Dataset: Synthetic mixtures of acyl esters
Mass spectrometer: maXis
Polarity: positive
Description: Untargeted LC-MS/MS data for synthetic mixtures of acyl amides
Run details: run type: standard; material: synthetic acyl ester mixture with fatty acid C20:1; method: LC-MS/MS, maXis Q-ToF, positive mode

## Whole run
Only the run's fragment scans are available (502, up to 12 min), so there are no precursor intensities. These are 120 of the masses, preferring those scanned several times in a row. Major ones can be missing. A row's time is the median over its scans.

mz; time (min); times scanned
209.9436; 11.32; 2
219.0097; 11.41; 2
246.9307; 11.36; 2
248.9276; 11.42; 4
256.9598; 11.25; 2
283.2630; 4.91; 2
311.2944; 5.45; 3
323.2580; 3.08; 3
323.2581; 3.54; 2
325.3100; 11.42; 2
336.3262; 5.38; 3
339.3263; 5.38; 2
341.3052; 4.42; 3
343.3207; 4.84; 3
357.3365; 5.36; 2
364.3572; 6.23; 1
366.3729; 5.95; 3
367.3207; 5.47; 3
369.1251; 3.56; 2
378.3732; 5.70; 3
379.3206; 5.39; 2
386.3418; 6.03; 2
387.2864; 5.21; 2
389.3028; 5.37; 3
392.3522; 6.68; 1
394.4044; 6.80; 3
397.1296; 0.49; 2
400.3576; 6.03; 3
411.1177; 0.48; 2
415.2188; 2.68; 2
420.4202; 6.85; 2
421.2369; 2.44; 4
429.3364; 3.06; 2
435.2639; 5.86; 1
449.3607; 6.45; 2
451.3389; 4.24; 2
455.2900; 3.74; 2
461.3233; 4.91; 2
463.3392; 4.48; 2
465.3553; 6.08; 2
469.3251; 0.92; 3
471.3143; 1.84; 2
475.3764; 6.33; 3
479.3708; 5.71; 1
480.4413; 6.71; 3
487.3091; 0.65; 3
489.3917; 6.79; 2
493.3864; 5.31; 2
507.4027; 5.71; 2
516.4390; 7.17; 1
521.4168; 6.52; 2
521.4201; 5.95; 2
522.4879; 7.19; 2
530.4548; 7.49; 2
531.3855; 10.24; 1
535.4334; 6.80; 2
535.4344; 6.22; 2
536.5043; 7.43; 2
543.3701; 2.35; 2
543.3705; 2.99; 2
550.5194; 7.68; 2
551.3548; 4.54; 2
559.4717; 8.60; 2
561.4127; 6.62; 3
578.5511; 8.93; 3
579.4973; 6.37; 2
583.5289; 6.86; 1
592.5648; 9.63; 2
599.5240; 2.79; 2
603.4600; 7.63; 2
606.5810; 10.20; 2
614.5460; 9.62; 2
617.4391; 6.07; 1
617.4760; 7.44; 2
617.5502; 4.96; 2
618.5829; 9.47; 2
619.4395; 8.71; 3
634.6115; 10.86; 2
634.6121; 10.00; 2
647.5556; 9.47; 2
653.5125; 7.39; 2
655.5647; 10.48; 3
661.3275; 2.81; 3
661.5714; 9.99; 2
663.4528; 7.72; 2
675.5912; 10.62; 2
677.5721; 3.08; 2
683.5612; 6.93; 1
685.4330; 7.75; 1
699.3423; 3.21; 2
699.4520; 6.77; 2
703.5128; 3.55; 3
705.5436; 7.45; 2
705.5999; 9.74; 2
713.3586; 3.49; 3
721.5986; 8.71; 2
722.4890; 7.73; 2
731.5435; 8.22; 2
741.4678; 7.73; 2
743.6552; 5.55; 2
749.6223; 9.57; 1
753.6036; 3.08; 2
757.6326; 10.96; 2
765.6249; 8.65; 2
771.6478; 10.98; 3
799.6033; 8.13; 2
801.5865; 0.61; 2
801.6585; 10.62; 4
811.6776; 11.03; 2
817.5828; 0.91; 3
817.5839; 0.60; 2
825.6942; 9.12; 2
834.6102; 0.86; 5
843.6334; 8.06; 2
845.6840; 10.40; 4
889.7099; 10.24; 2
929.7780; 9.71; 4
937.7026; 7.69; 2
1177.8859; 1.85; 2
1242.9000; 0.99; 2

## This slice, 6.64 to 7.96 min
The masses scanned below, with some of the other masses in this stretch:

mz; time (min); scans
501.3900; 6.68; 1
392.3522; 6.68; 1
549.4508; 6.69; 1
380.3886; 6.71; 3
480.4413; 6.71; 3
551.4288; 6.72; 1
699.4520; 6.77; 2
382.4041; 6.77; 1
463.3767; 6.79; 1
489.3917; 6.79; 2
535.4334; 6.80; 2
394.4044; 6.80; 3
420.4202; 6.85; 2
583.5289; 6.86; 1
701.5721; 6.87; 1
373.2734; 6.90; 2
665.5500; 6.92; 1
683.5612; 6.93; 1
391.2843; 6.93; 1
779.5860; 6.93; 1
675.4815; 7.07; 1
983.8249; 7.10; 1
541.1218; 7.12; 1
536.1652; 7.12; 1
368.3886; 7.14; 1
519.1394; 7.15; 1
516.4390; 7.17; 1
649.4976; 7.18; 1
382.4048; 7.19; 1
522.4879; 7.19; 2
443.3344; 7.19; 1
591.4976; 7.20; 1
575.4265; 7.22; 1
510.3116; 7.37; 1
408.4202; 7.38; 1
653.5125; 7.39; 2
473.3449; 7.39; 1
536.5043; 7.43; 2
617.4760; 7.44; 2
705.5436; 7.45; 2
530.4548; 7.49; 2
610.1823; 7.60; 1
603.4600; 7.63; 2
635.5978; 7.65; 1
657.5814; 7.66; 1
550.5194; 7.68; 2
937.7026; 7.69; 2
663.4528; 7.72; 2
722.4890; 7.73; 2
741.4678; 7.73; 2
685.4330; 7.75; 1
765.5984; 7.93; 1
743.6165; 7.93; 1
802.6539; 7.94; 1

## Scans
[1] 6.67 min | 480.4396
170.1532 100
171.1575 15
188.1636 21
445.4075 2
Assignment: Ion formula C30H58NO3+; adduct and structure open.
Assigned peaks:
- m/z 170.1532 C10H20NO+
- m/z 188.1636 C10H22NO2+

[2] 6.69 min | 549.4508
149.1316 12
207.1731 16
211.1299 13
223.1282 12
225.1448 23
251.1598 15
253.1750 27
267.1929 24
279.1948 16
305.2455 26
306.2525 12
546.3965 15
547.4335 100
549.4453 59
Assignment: No confident match or formula.

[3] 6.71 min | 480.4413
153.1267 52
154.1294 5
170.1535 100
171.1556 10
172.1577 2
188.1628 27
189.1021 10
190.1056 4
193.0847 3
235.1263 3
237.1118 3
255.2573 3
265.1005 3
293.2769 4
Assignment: Ion formula probably C30H58NO3+. Another ion of the same compound would help confirm this.
Assigned peaks:
- m/z 153.1267 C10H17O+
- m/z 170.1535 C10H20NO+

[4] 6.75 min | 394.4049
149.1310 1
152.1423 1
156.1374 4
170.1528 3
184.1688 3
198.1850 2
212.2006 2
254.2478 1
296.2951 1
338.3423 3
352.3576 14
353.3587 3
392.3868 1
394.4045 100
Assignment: C26H52NO+; most likely C26H51NO as [M+H]+. No structure assigned.
Assigned peaks:
- m/z 152.1423 C10H18N+
- m/z 156.1374 C9H18NO+
- m/z 170.1528 C10H20NO+
- m/z 184.1688 C11H22NO+
- m/z 198.1850 C12H24NO+
- m/z 212.2006 C13H26NO+
- m/z 254.2478 C16H32NO+
- m/z 296.2951 C19H38NO+
- m/z 338.3423 C22H44NO+
- m/z 352.3576 C23H46NO+
- m/z 394.4045 precursor

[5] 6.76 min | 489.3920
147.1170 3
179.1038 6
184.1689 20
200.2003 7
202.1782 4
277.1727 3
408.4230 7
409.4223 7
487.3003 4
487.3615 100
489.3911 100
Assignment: Ion formula probably C29H54NaO4+. Another ion of the same compound would help confirm this.

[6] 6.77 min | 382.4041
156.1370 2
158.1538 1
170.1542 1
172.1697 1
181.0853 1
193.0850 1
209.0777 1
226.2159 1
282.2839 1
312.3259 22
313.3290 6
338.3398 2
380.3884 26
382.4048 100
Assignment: Ion formula C25H52NO+; adduct and structure open.

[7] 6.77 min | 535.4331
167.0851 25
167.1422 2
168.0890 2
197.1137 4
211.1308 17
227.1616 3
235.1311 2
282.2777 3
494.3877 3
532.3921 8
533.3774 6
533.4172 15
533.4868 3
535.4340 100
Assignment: Ion formula probably C31H60NaO5+. Another ion of the same compound would help confirm this.

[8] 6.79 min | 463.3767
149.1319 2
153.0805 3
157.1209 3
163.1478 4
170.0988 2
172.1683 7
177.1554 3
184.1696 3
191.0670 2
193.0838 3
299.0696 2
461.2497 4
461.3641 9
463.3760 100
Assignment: Ion formula C27H52NaO4+; adduct and structure open. Another ion of the same compound would help confirm this.

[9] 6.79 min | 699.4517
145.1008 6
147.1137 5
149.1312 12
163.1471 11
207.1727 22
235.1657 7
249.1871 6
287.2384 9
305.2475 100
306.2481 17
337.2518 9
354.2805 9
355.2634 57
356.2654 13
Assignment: Fragments with one fitting formula: 163.1471 C12H19+, 145.1008 C11H13+.

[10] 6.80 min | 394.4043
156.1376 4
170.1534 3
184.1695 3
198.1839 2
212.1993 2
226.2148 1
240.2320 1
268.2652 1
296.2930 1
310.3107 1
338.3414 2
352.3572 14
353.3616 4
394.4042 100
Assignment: Tentatively N-octyloctadec-9-enamide, CCCCCCCCC=CCCCCCCCC(=O)NCCCCCCCC or a related isomer (C26H51NO, [M+H]+).
Assigned peaks:
- m/z 156.1376 C9H18NO+
- m/z 170.1534 C10H20NO+
- m/z 184.1695 C11H22NO+
- m/z 240.2320 C15H30NO+
- m/z 296.2930 C19H38NO+
- m/z 310.3107 C20H40NO+
- m/z 338.3414 C22H44NO+
- m/z 352.3572 C23H46NO+
- m/z 394.4042 precursor

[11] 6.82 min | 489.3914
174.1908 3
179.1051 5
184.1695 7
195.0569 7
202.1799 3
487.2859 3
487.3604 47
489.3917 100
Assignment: Ion formula C29H54NaO4+; adduct and structure open. Another ion of the same compound would help confirm this.

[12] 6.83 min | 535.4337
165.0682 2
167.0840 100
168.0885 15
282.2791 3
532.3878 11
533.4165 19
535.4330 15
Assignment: Ion formula probably C31H60NaO5+. Another ion of the same compound would help confirm this.

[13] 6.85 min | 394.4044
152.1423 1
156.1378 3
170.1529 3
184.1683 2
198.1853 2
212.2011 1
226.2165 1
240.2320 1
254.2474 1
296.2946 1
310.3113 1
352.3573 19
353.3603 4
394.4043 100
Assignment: Tentatively N-octyloctadec-9-enamide, CCCCCCCCC=CCCCCCCCC(=O)NCCCCCCCC or a related isomer (C26H51NO, [M+H]+).
Assigned peaks:
- m/z 152.1423 C10H18N+
- m/z 156.1378 C9H18NO+
- m/z 170.1529 C10H20NO+
- m/z 184.1683 C11H22NO+
- m/z 198.1853 C12H24NO+
- m/z 212.2011 C13H26NO+
- m/z 226.2165 C14H28NO+
- m/z 240.2320 C15H30NO+
- m/z 254.2474 C16H32NO+
- m/z 296.2946 C19H38NO+
- m/z 310.3113 C20H40NO+
- m/z 352.3573 C23H46NO+
- m/z 394.4043 precursor

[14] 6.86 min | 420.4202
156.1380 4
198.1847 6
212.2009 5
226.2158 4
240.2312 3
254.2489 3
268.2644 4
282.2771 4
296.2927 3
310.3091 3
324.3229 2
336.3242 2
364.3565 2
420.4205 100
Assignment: Neutral losses: C4H8 to 364.3565. Fragments with one fitting formula: 156.1380 C9H18NO+. Tentative formulas, best first: C28H54NO+, score 0.40.

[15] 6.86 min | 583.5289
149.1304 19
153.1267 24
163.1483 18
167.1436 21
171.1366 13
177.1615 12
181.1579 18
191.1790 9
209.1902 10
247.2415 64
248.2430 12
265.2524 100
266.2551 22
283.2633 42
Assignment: Tentatively 12-(12-hydroxyoctadecanoyloxy)octadecanoic acid, CCCCCCC(O)CCCCCCCCCCC(=O)OC(CCCCCC)CCCCCCCCCCC(=O)O or a related isomer (C36H70O5, [M+H]+). Likely class: Fatty Acyls.
Candidates for C36H70O5 [M+H]+, with the chance of each:
- 23% 12-(12-hydroxyoctadecanoyloxy)octadecanoic acid, CCCCCCC(O)CCCCCCCCCCC(=O)OC(CCCCCC)CCCCCCCCCCC(=O)O
- 8% 12-(7-hydroxyoctadecanoyloxy)octadecanoic acid, CCCCCCCCCCCC(O)CCCCCC(=O)OC(CCCCCC)CCCCCCCCCCC(=O)O
- 8% 2-(12-hydroxyoctadecanoyloxy)octadecanoic acid, CCCCCCCCCCCCCCCCC(OC(=O)CCCCCCCCCCC(O)CCCCCC)C(=O)O
- 4% 2-(18-hydroxyoctadecanoyloxy)octadecanoic acid, CCCCCCCCCCCCCCCCC(OC(=O)CCCCCCCCCCCCCCCCCO)C(=O)O
- 57% something else
Assigned peaks:
- m/z 153.1267 C10H17O+
- m/z 163.1483 C12H19+
- m/z 167.1436 C11H19O+
- m/z 181.1579 C12H21O+
- m/z 191.1790 C14H23+
- m/z 209.1902 C14H25O+
- m/z 247.2415 C18H31+
- m/z 265.2524 C18H33O+
- m/z 283.2633 C18H35O2+

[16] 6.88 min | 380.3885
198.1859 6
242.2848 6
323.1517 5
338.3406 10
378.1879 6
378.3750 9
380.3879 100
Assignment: Ion formula probably C25H50NO+.

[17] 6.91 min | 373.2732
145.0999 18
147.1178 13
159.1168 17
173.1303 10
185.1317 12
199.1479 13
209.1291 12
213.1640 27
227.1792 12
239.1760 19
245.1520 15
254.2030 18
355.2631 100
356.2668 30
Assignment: C24H37O3+; most likely C24H36O3 as [M+H]+. No structure assigned. Likely class: Steroids and steroid derivatives.
Assigned peaks:
- m/z 145.0999 C11H13+
- m/z 159.1168 C12H15+
- m/z 185.1317 C14H17+
- m/z 199.1479 C15H19+
- m/z 213.1640 C16H21+
- m/z 227.1792 C17H23+
- m/z 245.1520 C16H21O2+
- m/z 254.2030 C19H26+•
- m/z 355.2631 C24H35O2+

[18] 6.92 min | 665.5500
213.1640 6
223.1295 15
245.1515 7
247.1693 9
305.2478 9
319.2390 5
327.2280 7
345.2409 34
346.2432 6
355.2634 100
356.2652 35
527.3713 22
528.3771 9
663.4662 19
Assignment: Ion formula probably C44H73O4+.
Assigned peaks:
- m/z 213.1640 C16H21+
- m/z 247.1693 C16H23O2+
- m/z 305.2478 C20H33O2+
- m/z 345.2409 C22H33O3+
- m/z 355.2634 C24H35O2+

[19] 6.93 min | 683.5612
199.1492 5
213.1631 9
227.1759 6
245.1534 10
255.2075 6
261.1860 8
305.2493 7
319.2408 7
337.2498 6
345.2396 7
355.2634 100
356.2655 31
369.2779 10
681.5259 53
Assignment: Ion formula probably C44H75O5+. Another ion of the same compound would help confirm this.
Assigned peaks:
- m/z 213.1631 C16H21+
- m/z 245.1534 C16H21O2+
- m/z 319.2408 C24H31+
- m/z 355.2634 C24H35O2+
- m/z 369.2779 C25H37O2+

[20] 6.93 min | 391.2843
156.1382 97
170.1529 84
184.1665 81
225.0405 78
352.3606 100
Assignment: Ion formula probably C24H39O4+. Another ion of the same compound would help confirm this. Much of the strong signal is not assigned to this ion.

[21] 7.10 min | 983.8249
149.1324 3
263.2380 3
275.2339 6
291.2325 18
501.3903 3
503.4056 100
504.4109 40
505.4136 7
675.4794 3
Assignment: Ion formula probably C60H112NaO8+. Another ion of the same compound would help confirm this.
Assigned peaks:
- m/z 275.2339 C17H32NaO+
- m/z 291.2325 C19H31O2+
- m/z 503.4056 C30H56NaO4+

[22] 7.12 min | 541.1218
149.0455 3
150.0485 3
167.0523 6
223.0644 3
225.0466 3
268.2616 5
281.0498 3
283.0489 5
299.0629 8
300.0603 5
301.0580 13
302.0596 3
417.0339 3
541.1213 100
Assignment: Fragments with one fitting formula: 149.0455 C6H5N4O+.

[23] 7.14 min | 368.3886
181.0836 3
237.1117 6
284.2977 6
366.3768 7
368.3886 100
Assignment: Ion formula C24H50NO+; adduct and structure open. A better scan would help confirm this.

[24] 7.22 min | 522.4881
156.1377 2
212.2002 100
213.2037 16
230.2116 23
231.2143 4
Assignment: Ion formula probably C33H64NO3+. A better scan would help confirm this.
Assigned peaks:
- m/z 212.2002 C13H26NO+
- m/z 230.2116 C13H28NO2+

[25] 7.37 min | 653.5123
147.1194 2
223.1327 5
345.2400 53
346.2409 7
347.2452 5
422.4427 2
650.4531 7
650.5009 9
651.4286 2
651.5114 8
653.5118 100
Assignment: Ion formula probably C40H70NaO5+.
Assigned peaks:
- m/z 223.1327 C13H19O3+
- m/z 345.2400 C20H34NaO3+
- m/z 653.5118 precursor

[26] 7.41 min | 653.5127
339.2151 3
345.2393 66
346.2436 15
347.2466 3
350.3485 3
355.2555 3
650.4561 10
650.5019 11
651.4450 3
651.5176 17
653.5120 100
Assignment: Ion formula probably C40H70NaO5+.
Assigned peaks:
- m/z 345.2393 C20H34NaO3+
- m/z 653.5120 precursor

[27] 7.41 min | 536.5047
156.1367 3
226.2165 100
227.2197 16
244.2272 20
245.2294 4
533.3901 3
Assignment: Ion formula probably C34H66NO3+.
Assigned peaks:
- m/z 226.2165 C14H28NO+
- m/z 244.2272 C14H30NO2+

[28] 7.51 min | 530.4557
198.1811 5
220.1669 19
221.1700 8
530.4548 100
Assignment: Ion formula probably C32H61NNaO3+. Another ion of the same compound would help confirm this.
Assigned peaks:
- m/z 220.1669 C12H23NNaO+
- m/z 530.4548 precursor

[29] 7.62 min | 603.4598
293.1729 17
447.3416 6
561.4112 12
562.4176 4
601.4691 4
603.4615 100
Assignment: C35H64NaO6+; most likely C35H64O6 as [M+Na]+. No structure assigned. Likely class: Fatty Acyls.
Candidates for C35H64O6 [M+Na]+, with the chance of each:
- 8% Corossoline, CCCCCCCCCCCCC(O)C1CCC(C(O)CCCCC(O)CCCCCCCC2=CC(C)OC2=O)O1
- 5% Giganin, CCCCCCCCCCCCCCC(O)C(O)CCC=CCCC(O)CCCCCC(O)CC1=CC(C)OC1=O
- 4% Murisolin, CCCCCCCCCCCCC(O)C1CCC(C(O)CCCCCCCCCCC(O)CC2=CC(C)OC2=O)O1
- 83% something else
Assigned peaks:
- m/z 447.3416 C26H48NaO4+
- m/z 561.4112 C32H58NaO6+
- m/z 603.4615 precursor

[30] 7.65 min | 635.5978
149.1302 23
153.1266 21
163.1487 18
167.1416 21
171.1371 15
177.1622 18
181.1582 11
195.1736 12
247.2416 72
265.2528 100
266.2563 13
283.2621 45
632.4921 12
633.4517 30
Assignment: Tentative formulas, best first: C41H79O4+, score 0.69. If right, neutral C41H78O4, [M+H]+. If C41H79O4+: assigned ions: 283.2621 C18H35O2+, 265.2528 C18H33O+, 247.2416 C18H31+, 195.1736 C13H23O+, 181.1582 C12H21O+, 171.1371 C10H19O2+, 163.1487 C12H19+, 153.1266 C10H17O+.

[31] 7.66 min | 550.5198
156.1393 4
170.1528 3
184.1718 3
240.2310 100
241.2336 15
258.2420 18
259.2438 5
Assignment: Ion formula probably C35H68NO3+. A better scan would help confirm this.
Assigned peaks:
- m/z 240.2310 C15H30NO+
- m/z 258.2420 C15H32NO2+

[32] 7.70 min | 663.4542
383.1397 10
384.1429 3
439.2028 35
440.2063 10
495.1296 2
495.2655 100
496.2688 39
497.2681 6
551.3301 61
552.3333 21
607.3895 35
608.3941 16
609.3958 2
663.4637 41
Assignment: Level 2: Tris(2,4-di-tert-butylphenyl)phosphate | C42H63O4P | [M+H]+ | CC(C)(C)c1ccc(OP(=O)(Oc2ccc(C(C)(C)C)cc2C(C)(C)C)Oc2ccc(C(C)(C)C)cc2C(C)(C)C)c(C(C)(C)C)c1. Compound class: Organic phosphoric acids and derivatives.
Assigned peaks:
- m/z 383.1397 C22H24O4P+
- m/z 439.2028 C26H32O4P+
- m/z 495.2655 C30H40O4P+
- m/z 607.3895 C38H56O4P+

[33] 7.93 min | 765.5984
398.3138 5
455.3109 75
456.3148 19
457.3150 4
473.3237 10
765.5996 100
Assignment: Ion formula probably C47H82NaO6+. Another ion of the same compound would help confirm this.
Assigned peaks:
- m/z 455.3109 C27H44NaO4+
- m/z 765.5996 precursor

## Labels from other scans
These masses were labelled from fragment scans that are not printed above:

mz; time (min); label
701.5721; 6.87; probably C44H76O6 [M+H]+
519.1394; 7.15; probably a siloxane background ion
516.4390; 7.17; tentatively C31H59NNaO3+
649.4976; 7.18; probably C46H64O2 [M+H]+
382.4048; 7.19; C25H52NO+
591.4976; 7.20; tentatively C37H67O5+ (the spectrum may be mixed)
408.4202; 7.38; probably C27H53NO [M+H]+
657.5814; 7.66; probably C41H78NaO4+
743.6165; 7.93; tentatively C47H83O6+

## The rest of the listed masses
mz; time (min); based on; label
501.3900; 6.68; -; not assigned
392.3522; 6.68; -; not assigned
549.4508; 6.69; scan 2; not assigned
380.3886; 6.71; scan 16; tentatively C25H50NO+
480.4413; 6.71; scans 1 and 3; C30H58NO3+
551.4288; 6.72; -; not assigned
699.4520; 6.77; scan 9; not assigned
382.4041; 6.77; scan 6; probably C25H52NO+
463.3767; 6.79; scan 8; probably C27H52NaO4+
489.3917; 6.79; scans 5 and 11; tentatively C29H54NaO4+
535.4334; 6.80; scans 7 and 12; tentatively C31H60NaO5+
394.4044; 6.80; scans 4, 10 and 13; tentatively N-octyloctadec-9-enamide or an isomer, C26H51NO [M+H]+
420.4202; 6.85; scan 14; not assigned
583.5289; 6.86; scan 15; tentatively 12-(12-hydroxyoctadecanoyloxy)octadecanoic acid or an isomer, C36H70O5 [M+H]+, usually a lab contaminant
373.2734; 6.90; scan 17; probably C24H36O3 [M+H]+
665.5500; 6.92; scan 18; tentatively C44H73O4+
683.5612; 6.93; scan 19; tentatively C44H75O5+
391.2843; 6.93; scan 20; tentatively C24H39O4+ (the spectrum may be mixed)
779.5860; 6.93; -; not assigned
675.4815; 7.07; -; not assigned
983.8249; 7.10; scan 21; tentatively C60H112NaO8+
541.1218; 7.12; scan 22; not assigned
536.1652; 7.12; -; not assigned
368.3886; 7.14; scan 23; probably C24H50NO+
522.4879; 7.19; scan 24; tentatively C33H64NO3+
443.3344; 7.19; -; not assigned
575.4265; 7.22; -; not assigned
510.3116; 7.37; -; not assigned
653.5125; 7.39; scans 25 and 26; tentatively C40H70NaO5+
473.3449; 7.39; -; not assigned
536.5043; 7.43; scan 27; tentatively C34H66NO3+
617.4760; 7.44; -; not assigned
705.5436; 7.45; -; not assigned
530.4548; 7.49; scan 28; tentatively C32H61NNaO3+
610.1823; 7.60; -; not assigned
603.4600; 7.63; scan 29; probably C35H64O6 [M+Na]+
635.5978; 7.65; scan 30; not assigned
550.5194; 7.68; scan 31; tentatively C35H68NO3+
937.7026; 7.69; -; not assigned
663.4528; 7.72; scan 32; putatively Tris(2,4-di-tert-butylphenyl)phosphate, C42H63O4P [M+H]+, usually a lab contaminant
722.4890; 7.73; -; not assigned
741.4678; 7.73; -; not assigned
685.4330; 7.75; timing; probably [M+Na]+ of the molecule that gives 663.4528 (putatively Tris(2,4-di-tert-butylphenyl)phosphate), usually a lab contaminant
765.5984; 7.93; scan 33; tentatively C47H82NaO6+
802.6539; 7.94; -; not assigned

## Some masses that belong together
- At 7.72 min, 2 masses probably come from one molecule, putatively Tris(2,4-di-tert-butylphenyl)phosphate (C42H63O4P), usually a lab contaminant: 663.4528 [M+H]+ and 685.4330 [M+Na]+.